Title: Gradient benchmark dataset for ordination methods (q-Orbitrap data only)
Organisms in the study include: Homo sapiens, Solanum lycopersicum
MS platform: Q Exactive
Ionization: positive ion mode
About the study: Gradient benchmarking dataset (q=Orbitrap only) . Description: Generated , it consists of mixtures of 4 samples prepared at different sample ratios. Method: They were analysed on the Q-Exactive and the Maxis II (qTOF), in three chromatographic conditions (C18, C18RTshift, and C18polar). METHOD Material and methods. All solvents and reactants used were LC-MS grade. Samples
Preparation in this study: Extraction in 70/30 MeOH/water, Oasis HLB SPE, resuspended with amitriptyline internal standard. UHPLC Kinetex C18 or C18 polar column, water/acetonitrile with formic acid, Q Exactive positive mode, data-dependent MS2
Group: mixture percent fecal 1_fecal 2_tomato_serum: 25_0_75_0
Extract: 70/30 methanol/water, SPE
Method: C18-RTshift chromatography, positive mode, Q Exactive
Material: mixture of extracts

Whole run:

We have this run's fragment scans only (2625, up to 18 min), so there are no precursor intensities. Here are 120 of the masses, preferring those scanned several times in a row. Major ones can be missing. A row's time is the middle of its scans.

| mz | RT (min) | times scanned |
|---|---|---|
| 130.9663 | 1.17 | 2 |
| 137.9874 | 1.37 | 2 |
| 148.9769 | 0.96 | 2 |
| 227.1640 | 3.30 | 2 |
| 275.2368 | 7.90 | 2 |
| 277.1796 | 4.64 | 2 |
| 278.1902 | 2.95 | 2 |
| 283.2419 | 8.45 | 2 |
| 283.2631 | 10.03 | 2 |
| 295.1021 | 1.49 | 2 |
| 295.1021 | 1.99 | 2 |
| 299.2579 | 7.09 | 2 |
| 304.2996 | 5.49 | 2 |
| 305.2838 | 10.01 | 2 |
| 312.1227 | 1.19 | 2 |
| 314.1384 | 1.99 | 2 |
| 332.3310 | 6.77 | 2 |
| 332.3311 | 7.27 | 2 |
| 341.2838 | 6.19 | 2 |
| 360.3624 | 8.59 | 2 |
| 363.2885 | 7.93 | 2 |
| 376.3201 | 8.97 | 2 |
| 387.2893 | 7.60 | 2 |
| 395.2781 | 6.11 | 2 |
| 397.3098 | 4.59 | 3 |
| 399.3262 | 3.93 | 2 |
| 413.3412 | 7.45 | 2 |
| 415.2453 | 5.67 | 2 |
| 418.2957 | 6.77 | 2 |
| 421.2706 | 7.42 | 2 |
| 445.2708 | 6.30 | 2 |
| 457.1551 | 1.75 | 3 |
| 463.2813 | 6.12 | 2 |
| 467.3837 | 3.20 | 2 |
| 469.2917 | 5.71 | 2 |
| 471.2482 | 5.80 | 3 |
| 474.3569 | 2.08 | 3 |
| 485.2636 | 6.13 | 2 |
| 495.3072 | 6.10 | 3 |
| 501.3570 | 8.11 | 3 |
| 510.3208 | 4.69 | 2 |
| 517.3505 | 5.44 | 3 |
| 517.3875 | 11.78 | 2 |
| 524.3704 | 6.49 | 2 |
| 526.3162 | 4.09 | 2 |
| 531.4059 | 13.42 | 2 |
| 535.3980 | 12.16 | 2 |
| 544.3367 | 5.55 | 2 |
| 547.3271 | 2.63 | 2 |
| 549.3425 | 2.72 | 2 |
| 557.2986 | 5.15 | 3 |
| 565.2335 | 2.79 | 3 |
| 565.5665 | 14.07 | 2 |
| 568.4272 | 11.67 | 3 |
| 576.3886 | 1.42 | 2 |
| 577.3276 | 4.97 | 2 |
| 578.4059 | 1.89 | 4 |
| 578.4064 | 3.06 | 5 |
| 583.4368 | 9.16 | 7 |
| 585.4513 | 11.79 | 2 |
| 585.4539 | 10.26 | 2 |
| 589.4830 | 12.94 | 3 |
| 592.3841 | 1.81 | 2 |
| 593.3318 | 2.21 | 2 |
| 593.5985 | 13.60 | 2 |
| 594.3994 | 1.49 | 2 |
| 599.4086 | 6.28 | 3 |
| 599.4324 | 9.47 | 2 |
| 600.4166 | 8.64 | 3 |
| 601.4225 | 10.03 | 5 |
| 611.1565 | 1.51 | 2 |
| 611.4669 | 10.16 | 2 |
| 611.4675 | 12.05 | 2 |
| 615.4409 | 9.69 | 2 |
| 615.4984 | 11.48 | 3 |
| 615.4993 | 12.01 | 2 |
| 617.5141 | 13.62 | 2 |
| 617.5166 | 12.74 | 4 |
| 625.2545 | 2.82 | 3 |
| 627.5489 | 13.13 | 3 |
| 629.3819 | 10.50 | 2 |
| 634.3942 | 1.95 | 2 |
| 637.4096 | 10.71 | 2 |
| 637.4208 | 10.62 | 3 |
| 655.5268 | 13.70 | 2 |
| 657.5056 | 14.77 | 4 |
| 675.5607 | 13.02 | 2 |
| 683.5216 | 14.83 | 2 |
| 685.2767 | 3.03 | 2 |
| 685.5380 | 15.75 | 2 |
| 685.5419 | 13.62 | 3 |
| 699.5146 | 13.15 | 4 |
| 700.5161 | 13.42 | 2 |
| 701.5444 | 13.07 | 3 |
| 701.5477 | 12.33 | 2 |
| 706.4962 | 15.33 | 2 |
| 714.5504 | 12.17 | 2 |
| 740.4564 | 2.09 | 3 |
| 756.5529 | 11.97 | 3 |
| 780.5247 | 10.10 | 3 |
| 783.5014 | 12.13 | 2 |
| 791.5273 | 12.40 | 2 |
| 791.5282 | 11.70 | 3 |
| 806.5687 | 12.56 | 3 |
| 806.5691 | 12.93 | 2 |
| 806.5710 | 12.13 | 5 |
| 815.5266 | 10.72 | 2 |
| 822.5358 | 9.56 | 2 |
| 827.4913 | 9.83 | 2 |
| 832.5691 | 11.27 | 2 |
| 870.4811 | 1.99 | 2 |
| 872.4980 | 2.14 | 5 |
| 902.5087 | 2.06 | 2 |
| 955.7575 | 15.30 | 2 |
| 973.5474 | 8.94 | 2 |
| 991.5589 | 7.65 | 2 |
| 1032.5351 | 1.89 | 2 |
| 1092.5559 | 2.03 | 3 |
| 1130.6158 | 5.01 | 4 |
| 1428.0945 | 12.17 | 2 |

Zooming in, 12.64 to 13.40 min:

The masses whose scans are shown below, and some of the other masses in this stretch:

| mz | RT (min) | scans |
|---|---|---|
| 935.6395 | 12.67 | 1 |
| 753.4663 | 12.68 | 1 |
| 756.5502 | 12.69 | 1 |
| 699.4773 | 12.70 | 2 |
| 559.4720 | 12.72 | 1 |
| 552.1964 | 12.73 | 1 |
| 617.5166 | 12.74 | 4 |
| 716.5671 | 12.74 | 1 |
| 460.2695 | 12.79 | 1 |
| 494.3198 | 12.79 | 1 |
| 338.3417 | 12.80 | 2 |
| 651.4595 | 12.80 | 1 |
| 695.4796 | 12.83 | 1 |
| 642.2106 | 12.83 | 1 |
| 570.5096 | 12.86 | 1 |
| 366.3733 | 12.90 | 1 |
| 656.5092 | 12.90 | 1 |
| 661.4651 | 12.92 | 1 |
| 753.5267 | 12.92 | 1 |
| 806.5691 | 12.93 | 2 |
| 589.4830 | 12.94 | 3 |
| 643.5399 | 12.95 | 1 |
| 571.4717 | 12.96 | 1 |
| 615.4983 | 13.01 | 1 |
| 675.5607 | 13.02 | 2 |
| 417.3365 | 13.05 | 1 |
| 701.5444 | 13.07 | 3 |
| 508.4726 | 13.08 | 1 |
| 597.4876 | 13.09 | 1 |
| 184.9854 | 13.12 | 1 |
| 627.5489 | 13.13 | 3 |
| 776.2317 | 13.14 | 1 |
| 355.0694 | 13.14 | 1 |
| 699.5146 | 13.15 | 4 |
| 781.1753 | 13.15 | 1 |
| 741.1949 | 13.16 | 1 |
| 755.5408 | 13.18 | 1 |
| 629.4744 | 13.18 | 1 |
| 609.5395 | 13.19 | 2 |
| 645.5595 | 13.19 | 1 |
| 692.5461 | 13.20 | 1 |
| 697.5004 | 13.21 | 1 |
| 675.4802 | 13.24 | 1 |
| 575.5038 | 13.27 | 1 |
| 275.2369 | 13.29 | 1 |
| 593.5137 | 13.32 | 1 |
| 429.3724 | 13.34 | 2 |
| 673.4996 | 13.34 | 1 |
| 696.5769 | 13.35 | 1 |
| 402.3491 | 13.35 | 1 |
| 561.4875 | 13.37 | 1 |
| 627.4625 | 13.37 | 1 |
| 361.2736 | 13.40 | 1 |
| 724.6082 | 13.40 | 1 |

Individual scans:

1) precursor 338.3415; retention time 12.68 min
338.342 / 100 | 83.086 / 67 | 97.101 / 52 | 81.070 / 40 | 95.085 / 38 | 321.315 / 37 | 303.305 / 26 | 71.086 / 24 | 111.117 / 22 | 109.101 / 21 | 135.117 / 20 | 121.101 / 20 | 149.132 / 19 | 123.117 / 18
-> Likely formula C22H43NO ([M+H]+, ion C22H44NO+). Estimated probability 0.96.
Annotated peaks: 338.342 = C22H44NO+ (precursor); 321.315 = C22H41O+ loss of NH3; 303.305 = C22H39+ loss of H2O + NH3; 149.132 = C11H17+; 111.117 = C8H15+; 109.101 = C8H13+; 97.101 = C7H13+; 95.085 = C7H11+; 83.086 = C6H11+; 81.070 = C6H9+; 71.086 = C5H11+

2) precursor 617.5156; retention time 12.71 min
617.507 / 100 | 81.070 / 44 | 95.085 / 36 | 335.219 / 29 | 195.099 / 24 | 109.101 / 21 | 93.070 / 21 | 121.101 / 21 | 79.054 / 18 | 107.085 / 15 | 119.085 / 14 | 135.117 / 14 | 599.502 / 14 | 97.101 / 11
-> By mass alone: 119.085 C9H11+, 109.101 C8H13+, 107.085 C8H11+, 97.101 C7H13+, 95.085 C7H11+, 93.070 C7H9+, 81.070 C6H9+, 79.054 C6H7+.

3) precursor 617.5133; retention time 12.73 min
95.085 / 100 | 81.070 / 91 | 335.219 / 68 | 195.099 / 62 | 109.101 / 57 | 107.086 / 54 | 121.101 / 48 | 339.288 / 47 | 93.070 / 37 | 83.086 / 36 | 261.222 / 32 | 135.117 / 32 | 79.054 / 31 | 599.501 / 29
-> Best ion formula, uncertain: C39H69O5+. Estimated probability 0.70.
Annotated peaks: 599.501 = C39H67O4+ loss of H2O; 339.288 = C21H39O3+; 261.222 = C18H29O+; 109.101 = C8H13+; 107.086 = C8H11+; 95.085 = C7H11+; 93.070 = C7H9+; 83.086 = C6H11+; 81.070 = C6H9+; 79.054 = C6H7+

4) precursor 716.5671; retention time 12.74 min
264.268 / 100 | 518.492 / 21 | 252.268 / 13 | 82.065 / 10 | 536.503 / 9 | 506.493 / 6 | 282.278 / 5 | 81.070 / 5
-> Likely the lipid HexCer 34:1;O3 (C40H77NO9, [M+H]+). Estimated probability 0.71.
Annotated peaks: 536.503 = C34H66NO3+; 518.492 = C34H64NO2+; 506.493 = C33H64NO2+; 282.278 = C18H36NO+; 264.268 = C18H34N+; 252.268 = C17H34N+; 82.065 = C5H8N+; 81.070 = C6H9+

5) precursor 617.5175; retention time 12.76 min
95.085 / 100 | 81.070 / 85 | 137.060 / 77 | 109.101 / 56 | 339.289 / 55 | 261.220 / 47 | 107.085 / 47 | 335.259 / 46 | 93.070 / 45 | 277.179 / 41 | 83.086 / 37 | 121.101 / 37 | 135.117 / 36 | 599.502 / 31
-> By mass alone: 109.101 C8H13+, 107.085 C8H11+, 95.085 C7H11+, 93.070 C7H9+, 83.086 C6H11+, 81.070 C6H9+.

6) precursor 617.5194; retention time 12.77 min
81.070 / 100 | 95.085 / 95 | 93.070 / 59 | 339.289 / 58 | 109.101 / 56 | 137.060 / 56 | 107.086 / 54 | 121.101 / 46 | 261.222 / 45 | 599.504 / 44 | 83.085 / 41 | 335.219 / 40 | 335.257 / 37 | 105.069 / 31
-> By mass alone: 137.060 C8H9O2+, 109.101 C8H13+, 107.086 C8H11+, 105.069 C8H9+, 95.085 C7H11+, 93.070 C7H9+, 83.085 C6H11+, 81.070 C6H9+.

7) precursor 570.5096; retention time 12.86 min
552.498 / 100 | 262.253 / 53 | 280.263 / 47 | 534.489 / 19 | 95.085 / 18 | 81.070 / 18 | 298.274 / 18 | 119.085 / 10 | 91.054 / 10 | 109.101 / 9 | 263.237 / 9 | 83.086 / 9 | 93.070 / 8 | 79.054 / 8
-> Likely formula C34H67NO5 ([M+H]+, ion C34H68NO5+). Estimated probability 0.97.
Annotated peaks: 552.498 = C34H66NO4+ loss of H2O; 534.489 = C34H64NO3+ loss of 2 H2O; 298.274 = C18H36NO2+; 280.263 = C18H34NO+; 263.237 = C18H31O+; 262.253 = C18H32N+; 119.085 = C9H11+; 109.101 = C8H13+; 95.085 = C7H11+; 93.070 = C7H9+; 91.054 = C7H7+; 83.086 = C6H11+; 81.070 = C6H9+; 79.054 = C6H7+

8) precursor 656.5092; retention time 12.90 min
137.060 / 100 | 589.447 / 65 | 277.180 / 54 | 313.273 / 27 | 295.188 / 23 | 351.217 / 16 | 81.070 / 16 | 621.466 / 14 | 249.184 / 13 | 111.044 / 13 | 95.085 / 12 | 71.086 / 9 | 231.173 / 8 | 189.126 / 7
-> Likely formula C37H66O8 ([M+NH4]+, ion C37H70NO8+). Estimated probability 0.97.
Annotated peaks: 589.447 = C36H61O6+; 351.217 = C20H31O5+; 313.273 = C19H37O3+; 277.180 = C17H25O3+; 249.184 = C16H25O2+; 231.173 = C16H23O+; 189.126 = C13H17O+; 137.060 = C8H9O2+; 111.044 = C6H7O2+; 95.085 = C7H11+; 81.070 = C6H9+; 71.086 = C5H11+

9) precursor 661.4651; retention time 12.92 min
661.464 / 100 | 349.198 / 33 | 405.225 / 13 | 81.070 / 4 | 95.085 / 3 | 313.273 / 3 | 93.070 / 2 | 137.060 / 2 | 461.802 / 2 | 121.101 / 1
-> Comes out with scan 8, and the two masses fit one molecule, C37H66O8, as [M+NH4]+ there and [M+Na]+ here. The ion is then C37H66NaO8+.
Annotated peaks: 661.464 = C37H66NaO8+ (precursor); 405.225 = C21H34NaO6+; 349.198 = C18H30NaO5+; 313.273 = C19H37O3+; 137.060 = C8H9O2+; 95.085 = C7H11+; 93.070 = C7H9+; 81.070 = C6H9+
Structure candidates for C37H66O8 [M+Na]+, most likely first: CCCCCC(O)C=CC1C(O)CC(O)C1CC=CCC(=O)OCC(O)COC(=O)CCCCCCCCCCCCC(C)C (0.16); CCCCCCCCCCCCCCCC(=O)OCC(O)COC(=O)CC=CCC1C(O)CC(O)C1C=CC(O)CCCCC (0.09); CCCCCC(O)C=CC1C(O)CC(O)C1CC=CCC(=O)OC(CO)COC(=O)CCCCCCCCCCCCC(C)C (0.03); CCCCCCCCCCCCCCCC(=O)OCC(CO)OC(=O)CC=CCC1C(O)CC(O)C1C=CC(O)CCCCC (0.03); something else (0.69)

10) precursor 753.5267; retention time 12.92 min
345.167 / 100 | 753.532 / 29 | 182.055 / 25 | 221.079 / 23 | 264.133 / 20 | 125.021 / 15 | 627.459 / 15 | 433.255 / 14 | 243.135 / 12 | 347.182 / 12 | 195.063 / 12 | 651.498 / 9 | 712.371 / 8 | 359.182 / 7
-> Formula candidates: C44H74NaO8+, score 0.22.

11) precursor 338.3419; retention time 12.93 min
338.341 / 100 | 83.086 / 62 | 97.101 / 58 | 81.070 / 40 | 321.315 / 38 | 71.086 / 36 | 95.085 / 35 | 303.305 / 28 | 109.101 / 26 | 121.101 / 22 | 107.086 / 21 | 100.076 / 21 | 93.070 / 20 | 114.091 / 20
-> Likely formula C22H43NO ([M+H]+, ion C22H44NO+). Estimated probability 0.97.
Annotated peaks: 338.341 = C22H44NO+ (precursor); 321.315 = C22H41O+ loss of NH3; 303.305 = C22H39+ loss of H2O + NH3; 114.091 = C6H12NO+; 109.101 = C8H13+; 107.086 = C8H11+; 100.076 = C5H10NO+; 97.101 = C7H13+; 95.085 = C7H11+; 93.070 = C7H9+; 83.086 = C6H11+; 81.070 = C6H9+; 71.086 = C5H11+

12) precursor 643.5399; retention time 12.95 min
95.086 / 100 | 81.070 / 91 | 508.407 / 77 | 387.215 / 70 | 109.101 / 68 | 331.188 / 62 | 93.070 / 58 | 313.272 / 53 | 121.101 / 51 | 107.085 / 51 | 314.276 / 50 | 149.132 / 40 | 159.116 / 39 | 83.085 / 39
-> By mass alone: 159.116 C12H15+, 149.132 C11H17+, 109.101 C8H13+, 107.085 C8H11+, 95.086 C7H11+, 93.070 C7H9+, 83.085 C6H11+, 81.070 C6H9+.

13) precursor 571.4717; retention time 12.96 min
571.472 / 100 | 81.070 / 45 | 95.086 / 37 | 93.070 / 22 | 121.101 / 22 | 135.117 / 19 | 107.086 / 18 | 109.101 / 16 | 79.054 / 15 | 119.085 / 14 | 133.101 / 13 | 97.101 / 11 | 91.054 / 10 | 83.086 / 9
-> Composition C37H63O4+; not identified further. Estimated probability 0.93.
Annotated peaks: 571.472 = C37H63O4+ (precursor); 119.085 = C9H11+; 109.101 = C8H13+; 107.086 = C8H11+; 97.101 = C7H13+; 95.086 = C7H11+; 93.070 = C7H9+; 91.054 = C7H7+; 83.086 = C6H11+; 81.070 = C6H9+; 79.054 = C6H7+

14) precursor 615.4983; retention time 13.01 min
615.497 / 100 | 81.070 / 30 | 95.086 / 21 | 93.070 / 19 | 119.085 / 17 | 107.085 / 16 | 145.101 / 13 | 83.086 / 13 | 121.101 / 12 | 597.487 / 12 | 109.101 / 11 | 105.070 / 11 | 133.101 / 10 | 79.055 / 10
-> Likely formula C39H66O5 ([M+H]+, ion C39H67O5+). Estimated probability 0.93. Class: Glycerolipids.
Annotated peaks: 615.497 = C39H67O5+ (precursor); 597.487 = C39H65O4+ loss of H2O; 145.101 = C11H13+; 119.085 = C9H11+; 109.101 = C8H13+; 107.085 = C8H11+; 105.070 = C8H9+; 95.086 = C7H11+; 93.070 = C7H9+; 83.086 = C6H11+; 81.070 = C6H9+; 79.055 = C6H7+

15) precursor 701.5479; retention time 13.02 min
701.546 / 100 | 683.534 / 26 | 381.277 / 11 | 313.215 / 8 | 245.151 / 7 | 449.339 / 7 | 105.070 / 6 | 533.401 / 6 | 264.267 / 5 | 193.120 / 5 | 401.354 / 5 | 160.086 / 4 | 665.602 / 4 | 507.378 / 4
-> By mass alone: 105.070 C8H9+.

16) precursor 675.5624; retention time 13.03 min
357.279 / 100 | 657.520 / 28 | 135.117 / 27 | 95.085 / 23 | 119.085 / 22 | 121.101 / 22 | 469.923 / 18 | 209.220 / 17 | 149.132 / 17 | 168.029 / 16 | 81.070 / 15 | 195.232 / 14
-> By mass alone: 149.132 C11H17+, 119.085 C9H11+, 95.085 C7H11+, 81.070 C6H9+.

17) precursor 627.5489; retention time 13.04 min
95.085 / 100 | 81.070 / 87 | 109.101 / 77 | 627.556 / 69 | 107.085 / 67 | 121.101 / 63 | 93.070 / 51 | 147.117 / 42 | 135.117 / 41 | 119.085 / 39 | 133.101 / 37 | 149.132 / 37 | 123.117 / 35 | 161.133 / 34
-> Formula candidates: C45H71O+, score 0.66. If C45H71O+: fragments: 161.133 C12H17+, 149.132 C11H17+, 119.085 C9H11+, 109.101 C8H13+, 107.085 C8H11+, 95.085 C7H11+, 93.070 C7H9+, 81.070 C6H9+.

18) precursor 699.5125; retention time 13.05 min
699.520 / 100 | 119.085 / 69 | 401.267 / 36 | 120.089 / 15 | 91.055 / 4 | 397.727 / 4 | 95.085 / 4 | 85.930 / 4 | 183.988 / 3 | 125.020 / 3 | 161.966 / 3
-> By mass alone: 119.085 C9H11+, 95.085 C7H11+, 91.055 C7H7+.

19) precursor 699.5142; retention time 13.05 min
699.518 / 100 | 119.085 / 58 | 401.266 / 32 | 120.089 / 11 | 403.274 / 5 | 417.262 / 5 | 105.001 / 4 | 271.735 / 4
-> Best ion formula, uncertain: C41H72NaO7+. A better scan would help confirm this. Estimated probability 0.65.
Annotated peaks: 699.518 = C41H72NaO7+ (precursor); 401.266 = C23H38NaO4+; 119.085 = C9H11+

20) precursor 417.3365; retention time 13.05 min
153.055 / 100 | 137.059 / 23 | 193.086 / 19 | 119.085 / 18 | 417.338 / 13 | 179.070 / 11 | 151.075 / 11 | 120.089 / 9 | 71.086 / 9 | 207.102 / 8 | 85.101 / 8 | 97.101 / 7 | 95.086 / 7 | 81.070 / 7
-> Composition C27H45O3+; not identified further. Estimated probability 1.00.
Annotated peaks: 417.338 = C27H45O3+ (precursor); 207.102 = C12H15O3+; 193.086 = C11H13O3+; 179.070 = C10H11O3+; 153.055 = C8H9O3+; 151.075 = C9H11O2+; 137.059 = C8H9O2+; 119.085 = C9H11+; 97.101 = C7H13+; 95.086 = C7H11+; 85.101 = C6H13+; 81.070 = C6H9+; 71.086 = C5H11+

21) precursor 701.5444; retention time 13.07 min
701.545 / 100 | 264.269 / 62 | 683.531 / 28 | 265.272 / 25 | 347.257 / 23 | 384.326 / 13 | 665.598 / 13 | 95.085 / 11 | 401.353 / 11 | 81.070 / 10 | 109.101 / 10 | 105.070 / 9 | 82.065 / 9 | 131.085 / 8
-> By mass alone: 131.085 C10H11+, 109.101 C8H13+, 105.070 C8H9+, 95.085 C7H11+, 82.065 C5H8N+, 81.070 C6H9+.

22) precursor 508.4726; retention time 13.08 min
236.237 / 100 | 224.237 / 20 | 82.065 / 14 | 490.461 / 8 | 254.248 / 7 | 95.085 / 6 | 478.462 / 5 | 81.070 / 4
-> Likely formula C32H61NO3 ([M+H]+, ion C32H62NO3+). Estimated probability 0.99.
Annotated peaks: 490.461 = C32H60NO2+ loss of H2O; 478.462 = C31H60NO2+ loss of CH2O; 254.248 = C16H32NO+; 236.237 = C16H30N+; 224.237 = C15H30N+; 95.085 = C7H11+; 82.065 = C5H8N+; 81.070 = C6H9+

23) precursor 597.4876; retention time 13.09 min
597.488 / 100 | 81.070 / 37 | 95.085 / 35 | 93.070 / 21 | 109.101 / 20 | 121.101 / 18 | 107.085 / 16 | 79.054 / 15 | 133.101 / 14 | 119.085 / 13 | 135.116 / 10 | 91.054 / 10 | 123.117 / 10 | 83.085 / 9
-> Elutes with scan 14, and the two masses fit one molecule, C39H66O5, as [M+H]+ there and [M+H-H2O]+ here. That would make the ion C39H65O4+.
Annotated peaks: 597.488 = C39H65O4+ (precursor); 119.085 = C9H11+; 109.101 = C8H13+; 107.085 = C8H11+; 95.085 = C7H11+; 93.070 = C7H9+; 91.054 = C7H7+; 83.085 = C6H11+; 81.070 = C6H9+; 79.054 = C6H7+

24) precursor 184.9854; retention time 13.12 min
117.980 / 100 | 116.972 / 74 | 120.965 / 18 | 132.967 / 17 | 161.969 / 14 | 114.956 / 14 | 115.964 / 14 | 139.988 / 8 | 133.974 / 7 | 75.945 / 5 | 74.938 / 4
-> Reads as inorganic or metal-containing ion. Estimated probability 0.80.

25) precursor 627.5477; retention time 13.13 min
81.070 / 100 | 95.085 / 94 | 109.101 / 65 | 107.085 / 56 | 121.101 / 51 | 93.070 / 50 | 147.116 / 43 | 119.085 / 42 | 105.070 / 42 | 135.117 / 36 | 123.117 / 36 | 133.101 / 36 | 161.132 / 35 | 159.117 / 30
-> By mass alone: 161.132 C12H17+, 159.117 C12H15+, 119.085 C9H11+, 109.101 C8H13+, 107.085 C8H11+, 105.070 C8H9+, 95.085 C7H11+, 93.070 C7H9+, 81.070 C6H9+. Formula candidates: C45H71O+, score 0.38; C38H76O4P+, score 0.35; C40H71N2O3+, score 0.23.

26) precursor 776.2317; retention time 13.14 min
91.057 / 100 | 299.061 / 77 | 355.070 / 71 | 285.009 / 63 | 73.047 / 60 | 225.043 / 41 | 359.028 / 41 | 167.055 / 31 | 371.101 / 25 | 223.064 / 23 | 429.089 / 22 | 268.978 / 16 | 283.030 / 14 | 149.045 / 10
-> Reads as siloxane background ion. Estimated probability 0.95.

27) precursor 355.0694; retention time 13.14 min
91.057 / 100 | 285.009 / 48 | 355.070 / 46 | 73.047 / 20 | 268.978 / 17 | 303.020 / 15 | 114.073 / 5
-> Reads as siloxane background ion. Estimated probability 0.95.

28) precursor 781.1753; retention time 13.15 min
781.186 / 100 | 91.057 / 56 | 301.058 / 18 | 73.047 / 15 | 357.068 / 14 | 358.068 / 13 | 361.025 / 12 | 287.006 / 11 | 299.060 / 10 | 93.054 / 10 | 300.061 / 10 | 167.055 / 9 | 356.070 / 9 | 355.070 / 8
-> By mass alone: 93.054 C3H9O3+.

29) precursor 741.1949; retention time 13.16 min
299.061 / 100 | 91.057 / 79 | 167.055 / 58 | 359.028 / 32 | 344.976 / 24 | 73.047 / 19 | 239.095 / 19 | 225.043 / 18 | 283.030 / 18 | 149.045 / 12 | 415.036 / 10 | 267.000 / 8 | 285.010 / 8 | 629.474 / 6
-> Reads as siloxane background ion. Estimated probability 0.95.

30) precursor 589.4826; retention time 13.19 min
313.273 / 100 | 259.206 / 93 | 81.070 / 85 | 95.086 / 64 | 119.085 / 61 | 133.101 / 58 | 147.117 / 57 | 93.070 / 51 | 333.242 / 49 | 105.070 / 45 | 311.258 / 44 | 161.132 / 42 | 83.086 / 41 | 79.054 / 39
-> Likely formula C37H64O5 ([M+H]+, ion C37H65O5+). Estimated probability 0.90.
Annotated peaks: 333.242 = C21H33O3+; 313.273 = C19H37O3+; 311.258 = C19H35O3+; 259.206 = C18H27O+; 161.132 = C12H17+; 119.085 = C9H11+; 105.070 = C8H9+; 95.086 = C7H11+; 93.070 = C7H9+; 83.086 = C6H11+; 81.070 = C6H9+; 79.054 = C6H7+

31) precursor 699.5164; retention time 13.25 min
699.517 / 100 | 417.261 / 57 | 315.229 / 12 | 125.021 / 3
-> Likely formula C41H72O7 ([M+Na]+, ion C41H72NaO7+). Estimated probability 0.75.
Annotated peaks: 699.517 = C41H72NaO7+ (precursor); 417.261 = C23H38NaO5+; 315.229 = C19H32NaO2+; 125.021 = C4H6NaO3+

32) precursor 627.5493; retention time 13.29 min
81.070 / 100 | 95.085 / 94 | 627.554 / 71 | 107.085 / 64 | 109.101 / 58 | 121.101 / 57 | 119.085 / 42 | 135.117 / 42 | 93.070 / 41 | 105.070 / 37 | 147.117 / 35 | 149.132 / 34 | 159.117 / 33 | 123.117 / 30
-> Formula candidates: C45H71O+, score 0.84. If C45H71O+: fragments: 159.117 C12H15+, 149.132 C11H17+, 119.085 C9H11+, 109.101 C8H13+, 107.085 C8H11+, 105.070 C8H9+, 95.085 C7H11+, 93.070 C7H9+, 81.070 C6H9+.

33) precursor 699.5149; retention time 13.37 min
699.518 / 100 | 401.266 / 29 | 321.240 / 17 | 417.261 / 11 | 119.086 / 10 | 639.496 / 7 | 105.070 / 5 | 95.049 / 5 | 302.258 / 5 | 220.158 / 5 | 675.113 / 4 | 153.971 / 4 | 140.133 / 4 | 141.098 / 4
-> Best ion formula, uncertain: C41H72NaO7+. A better scan would help confirm this. Estimated probability 0.63.
Annotated peaks: 699.518 = C41H72NaO7+ (precursor); 639.496 = C39H68NaO5+ loss of C2H4O2; 417.261 = C23H38NaO5+; 401.266 = C23H38NaO4+; 321.240 = C18H34NaO3+; 119.086 = C9H11+; 105.070 = C8H9+; 95.049 = C6H7O+

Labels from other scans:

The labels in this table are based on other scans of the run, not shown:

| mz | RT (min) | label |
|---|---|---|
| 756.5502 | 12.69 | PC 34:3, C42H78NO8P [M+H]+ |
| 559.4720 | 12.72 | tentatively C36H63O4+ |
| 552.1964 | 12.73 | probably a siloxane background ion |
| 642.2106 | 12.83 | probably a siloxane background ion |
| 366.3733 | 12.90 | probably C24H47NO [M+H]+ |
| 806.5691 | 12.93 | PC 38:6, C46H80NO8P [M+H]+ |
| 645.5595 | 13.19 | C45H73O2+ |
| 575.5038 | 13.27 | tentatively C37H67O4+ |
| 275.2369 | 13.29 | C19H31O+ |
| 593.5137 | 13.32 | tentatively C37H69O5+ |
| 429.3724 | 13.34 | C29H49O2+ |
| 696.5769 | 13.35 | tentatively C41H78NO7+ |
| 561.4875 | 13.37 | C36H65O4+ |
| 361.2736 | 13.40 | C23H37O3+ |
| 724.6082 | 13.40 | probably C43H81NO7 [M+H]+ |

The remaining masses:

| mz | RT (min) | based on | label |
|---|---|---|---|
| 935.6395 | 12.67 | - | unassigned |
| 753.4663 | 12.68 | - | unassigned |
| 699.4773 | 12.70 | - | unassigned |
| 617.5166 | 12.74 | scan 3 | tentatively C39H69O5+ |
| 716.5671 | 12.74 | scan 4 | likely HexCer 34:1;O3, C40H77NO9 [M+H]+ |
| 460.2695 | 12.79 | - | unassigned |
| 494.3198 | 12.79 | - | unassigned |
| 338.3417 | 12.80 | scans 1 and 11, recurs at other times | probably C22H43NO [M+H]+ (perhaps background, or a peak's tail) |
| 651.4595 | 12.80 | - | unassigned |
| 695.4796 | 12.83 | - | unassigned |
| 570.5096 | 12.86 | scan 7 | probably C34H67NO5 [M+H]+ |
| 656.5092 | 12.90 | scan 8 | probably C37H66O8 [M+NH4]+ |
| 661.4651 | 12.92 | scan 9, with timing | probably [M+Na]+ of the molecule that gives 656.5092 (C37H66O8) |
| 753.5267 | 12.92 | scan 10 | unassigned |
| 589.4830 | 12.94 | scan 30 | probably C37H64O5 [M+H]+ |
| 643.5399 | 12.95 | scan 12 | unassigned |
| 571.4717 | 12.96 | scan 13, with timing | probably [M+H-H2O]+ of the molecule that gives 589.4830 (C37H64O5) |
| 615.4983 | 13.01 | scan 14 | probably C39H66O5 [M+H]+ |
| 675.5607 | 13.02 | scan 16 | unassigned |
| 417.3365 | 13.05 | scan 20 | C27H45O3+ |
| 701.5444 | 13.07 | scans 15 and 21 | unassigned |
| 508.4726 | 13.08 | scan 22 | probably C32H61NO3 [M+H]+ |
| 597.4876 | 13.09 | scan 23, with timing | probably [M+H-H2O]+ of the molecule that gives 615.4983 (C39H66O5) |
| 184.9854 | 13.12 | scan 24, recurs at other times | probably an inorganic or metal-containing ion (perhaps background, or a peak's tail) |
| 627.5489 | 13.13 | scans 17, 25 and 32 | unassigned |
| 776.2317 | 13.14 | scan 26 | probably a siloxane background ion |
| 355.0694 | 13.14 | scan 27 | probably a siloxane background ion |
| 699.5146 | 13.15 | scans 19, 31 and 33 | probably C41H72O7 [M+Na]+ |
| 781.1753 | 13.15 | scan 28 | unassigned |
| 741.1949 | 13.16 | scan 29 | probably a siloxane background ion |
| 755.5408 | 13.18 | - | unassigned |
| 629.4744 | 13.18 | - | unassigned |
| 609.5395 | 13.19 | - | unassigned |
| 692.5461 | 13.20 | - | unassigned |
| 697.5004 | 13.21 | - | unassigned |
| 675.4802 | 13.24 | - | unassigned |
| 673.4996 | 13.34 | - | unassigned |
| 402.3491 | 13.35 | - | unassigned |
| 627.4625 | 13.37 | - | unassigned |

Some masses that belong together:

- At 12.90 min, 2 masses probably come from one molecule, C37H66O8: 656.5092 [M+NH4]+ and 661.4651 [M+Na]+.
- At 12.94 min, 2 masses probably come from one molecule, C37H64O5: 589.4830 [M+H]+ and 571.4717 [M+H-H2O]+.
- At 13.01 min, 2 masses probably come from one molecule, C39H66O5: 615.4983 [M+H]+ and 597.4876 [M+H-H2O]+.